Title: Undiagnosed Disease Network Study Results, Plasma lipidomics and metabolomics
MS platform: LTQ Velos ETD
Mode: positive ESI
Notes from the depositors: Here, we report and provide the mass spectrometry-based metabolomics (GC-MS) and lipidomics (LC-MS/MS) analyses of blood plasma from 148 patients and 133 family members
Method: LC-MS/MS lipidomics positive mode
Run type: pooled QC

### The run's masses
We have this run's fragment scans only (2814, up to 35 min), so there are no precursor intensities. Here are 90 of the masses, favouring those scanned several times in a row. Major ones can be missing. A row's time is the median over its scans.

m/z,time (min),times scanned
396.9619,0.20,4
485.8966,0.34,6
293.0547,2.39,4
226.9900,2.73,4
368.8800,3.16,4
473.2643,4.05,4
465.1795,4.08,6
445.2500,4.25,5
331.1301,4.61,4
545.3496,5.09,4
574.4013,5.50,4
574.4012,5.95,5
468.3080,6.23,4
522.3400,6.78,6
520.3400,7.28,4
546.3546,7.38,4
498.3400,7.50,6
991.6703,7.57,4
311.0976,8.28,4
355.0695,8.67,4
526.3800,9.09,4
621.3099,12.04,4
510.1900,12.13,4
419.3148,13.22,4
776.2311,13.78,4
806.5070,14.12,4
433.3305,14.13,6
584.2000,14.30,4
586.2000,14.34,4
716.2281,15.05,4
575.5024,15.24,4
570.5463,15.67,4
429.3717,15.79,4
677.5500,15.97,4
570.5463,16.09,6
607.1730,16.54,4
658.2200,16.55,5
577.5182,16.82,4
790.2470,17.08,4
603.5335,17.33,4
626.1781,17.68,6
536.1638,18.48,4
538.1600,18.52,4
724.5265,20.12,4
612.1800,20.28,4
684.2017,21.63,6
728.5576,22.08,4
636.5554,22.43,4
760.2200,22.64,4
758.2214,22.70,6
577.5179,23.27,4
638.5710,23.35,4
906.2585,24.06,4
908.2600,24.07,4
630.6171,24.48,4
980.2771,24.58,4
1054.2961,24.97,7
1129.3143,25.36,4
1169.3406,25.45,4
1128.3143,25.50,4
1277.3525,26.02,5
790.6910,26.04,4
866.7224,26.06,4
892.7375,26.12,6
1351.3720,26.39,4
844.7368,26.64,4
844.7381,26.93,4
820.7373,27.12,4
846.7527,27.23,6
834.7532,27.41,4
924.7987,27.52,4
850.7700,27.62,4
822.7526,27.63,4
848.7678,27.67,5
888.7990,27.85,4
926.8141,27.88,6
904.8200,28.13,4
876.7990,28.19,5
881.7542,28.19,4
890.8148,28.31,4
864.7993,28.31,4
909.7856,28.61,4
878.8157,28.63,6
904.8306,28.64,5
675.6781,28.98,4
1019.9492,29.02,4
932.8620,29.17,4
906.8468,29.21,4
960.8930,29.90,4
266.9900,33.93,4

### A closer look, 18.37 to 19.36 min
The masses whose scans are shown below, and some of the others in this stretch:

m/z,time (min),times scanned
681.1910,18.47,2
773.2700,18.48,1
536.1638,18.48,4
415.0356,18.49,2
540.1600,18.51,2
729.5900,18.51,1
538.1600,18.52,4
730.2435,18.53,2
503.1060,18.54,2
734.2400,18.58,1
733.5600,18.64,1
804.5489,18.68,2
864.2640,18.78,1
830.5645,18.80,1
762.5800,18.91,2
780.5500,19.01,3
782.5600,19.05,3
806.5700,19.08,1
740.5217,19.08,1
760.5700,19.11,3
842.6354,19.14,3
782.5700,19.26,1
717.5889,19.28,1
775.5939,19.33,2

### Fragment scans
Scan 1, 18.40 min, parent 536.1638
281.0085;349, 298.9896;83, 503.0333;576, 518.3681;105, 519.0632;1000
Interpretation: Likely siloxane background ion. A better scan would help confirm this. (p = 0.93)

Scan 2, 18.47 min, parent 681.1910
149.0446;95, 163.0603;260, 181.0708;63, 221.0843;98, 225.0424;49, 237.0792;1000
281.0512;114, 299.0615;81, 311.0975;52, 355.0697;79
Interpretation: Tentative formulas, best first: C33H33N2O14+ 0.27. Fragments with one fitting formula: 163.0603 C6H11O5+, 149.0446 C5H9O5+. Commonly read as 163.0603 (hexose oxonium), though other structures fit.

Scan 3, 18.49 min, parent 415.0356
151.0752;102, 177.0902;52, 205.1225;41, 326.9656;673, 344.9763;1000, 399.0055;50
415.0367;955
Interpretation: Likely inorganic or metal-containing ion. (p = 0.80)

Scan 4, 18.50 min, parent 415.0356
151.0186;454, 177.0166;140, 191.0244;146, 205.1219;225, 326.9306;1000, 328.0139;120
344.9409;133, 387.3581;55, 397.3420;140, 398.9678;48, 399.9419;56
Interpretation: Likely inorganic or metal-containing ion. A better scan would help confirm this. (p = 0.78)

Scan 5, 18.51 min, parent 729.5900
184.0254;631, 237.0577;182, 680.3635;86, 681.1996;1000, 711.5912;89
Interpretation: Ion formula probably C41H82N2O6P+. A better scan would help confirm this. Much of the strong signal is not assigned to this ion.

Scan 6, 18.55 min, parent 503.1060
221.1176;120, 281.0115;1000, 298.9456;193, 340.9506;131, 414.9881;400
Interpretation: Likely siloxane background ion. A better scan would help confirm this. (p = 0.93)

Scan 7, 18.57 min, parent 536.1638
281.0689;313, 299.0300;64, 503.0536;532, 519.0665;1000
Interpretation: Likely siloxane background ion. A better scan would help confirm this. (p = 0.93)

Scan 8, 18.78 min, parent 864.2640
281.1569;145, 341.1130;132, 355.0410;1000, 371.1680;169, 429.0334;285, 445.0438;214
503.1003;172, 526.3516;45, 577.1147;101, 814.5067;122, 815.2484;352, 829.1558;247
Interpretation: Likely siloxane background ion. A better scan would help confirm this. (p = 0.93)

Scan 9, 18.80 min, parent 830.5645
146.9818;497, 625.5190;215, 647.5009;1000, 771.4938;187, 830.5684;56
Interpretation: C46H82NNaO8P+; most likely C46H82NO8P as [M+Na]+. No structure assigned. (p = 0.78). Class: Glycerophospholipids.
Peak formulas, by exact mass:
  830.5684 C46H82NNaO8P+ precursor
  771.4938 C43H73NaO8P+ (C3H9N lost)
  146.9818 C2H5NaO4P+

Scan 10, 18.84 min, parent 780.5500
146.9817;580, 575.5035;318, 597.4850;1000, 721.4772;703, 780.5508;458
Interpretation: C42H80NNaO8P+; most likely C42H80NO8P as [M+Na]+. No structure assigned. (p = 0.83). Class: Glycerophospholipids.
Peak formulas, by exact mass:
  780.5508 C42H80NNaO8P+ precursor
  721.4772 C39H71NaO8P+ (C3H9N lost)
  575.5035 C37H67O4+
  146.9817 C2H5NaO4P+

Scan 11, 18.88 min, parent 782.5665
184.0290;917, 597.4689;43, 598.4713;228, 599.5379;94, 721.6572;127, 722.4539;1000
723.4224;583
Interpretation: Ion formula probably C44H81NO8P+. A better scan would help confirm this. Much of the strong signal is not assigned to this ion.

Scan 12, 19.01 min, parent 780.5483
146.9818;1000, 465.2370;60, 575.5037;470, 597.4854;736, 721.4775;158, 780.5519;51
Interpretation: C42H80NNaO8P+; most likely C42H80NO8P as [M+Na]+. No structure assigned. (p = 0.83).
Peak formulas, by exact mass:
  780.5519 C42H80NNaO8P+ precursor
  721.4775 C39H71NaO8P+ (C3H9N lost)
  575.5037 C37H67O4+
  465.2370 C23H39NaO6P+
  146.9818 C2H5NaO4P+

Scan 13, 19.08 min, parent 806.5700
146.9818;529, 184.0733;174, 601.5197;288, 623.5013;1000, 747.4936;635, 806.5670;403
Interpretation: Likely the lipid PC 36:3 (C44H82NO8P, [M+Na]+). (p = 0.84).
Peak formulas, by exact mass:
  806.5670 C44H82NNaO8P+ precursor
  747.4936 C41H73NaO8P+ (C3H9N lost)
  601.5197 C39H69O4+
  146.9818 C2H5NaO4P+

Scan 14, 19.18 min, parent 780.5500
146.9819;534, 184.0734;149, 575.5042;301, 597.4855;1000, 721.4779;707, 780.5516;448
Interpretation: C42H80NNaO8P+; most likely C42H80NO8P as [M+Na]+. No structure assigned. (p = 0.83). Class: Glycerophospholipids.
Peak formulas, by exact mass:
  780.5516 C42H80NNaO8P+ precursor
  721.4779 C39H71NaO8P+ (C3H9N lost)
  575.5042 C37H67O4+
  146.9819 C2H5NaO4P+

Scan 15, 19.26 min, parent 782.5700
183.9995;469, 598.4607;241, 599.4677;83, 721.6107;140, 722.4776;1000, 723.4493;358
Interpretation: Ion formula probably C44H81NO8P+. A better scan would help confirm this. Much of the strong signal is not assigned to this ion.

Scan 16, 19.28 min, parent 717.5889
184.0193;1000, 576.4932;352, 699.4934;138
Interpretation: Ion formula probably C40H82N2O6P+. A better scan would help confirm this.

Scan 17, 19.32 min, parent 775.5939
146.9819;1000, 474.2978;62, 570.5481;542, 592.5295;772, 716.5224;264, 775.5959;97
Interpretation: Ion formula probably C42H84N2O8P+. (p = 0.80). Class: Glycerophospholipids. A better scan would help confirm this.
Peak formulas, by exact mass:
  775.5959 C42H84N2O8P+ precursor
  716.5224 C39H75NO8P+ (C3H9N lost)
  592.5295 C37H70NO4+
  474.2978 C24H45NO6P+

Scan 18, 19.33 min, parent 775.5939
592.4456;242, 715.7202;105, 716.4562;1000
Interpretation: Ion formula probably C42H84N2O8P+. A better scan would help confirm this. Much of the strong signal is not assigned to this ion.

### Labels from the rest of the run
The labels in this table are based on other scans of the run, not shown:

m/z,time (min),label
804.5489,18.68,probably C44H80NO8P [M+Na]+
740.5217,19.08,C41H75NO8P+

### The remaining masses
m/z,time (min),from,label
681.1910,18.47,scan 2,unknown
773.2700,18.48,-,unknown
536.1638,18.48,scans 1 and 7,probably a siloxane background ion
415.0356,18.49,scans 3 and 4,probably an inorganic or metal-containing ion
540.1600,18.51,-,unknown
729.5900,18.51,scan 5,tentatively C41H82N2O6P+ (the spectrum may be mixed)
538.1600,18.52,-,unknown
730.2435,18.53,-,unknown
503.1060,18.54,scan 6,probably a siloxane background ion
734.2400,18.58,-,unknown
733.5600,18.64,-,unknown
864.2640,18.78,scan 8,probably a siloxane background ion
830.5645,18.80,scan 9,probably C46H82NO8P [M+Na]+
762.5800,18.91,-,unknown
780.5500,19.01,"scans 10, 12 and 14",probably C42H80NO8P [M+Na]+
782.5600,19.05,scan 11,tentatively C44H81NO8P+ (the spectrum may be mixed)
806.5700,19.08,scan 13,"likely PC 36:3, C44H82NO8P [M+Na]+"
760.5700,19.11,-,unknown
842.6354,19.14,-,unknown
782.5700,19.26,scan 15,tentatively C44H81NO8P+ (the spectrum may be mixed)
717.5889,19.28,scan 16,tentatively C40H82N2O6P+
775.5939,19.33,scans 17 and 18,tentatively C42H84N2O8P+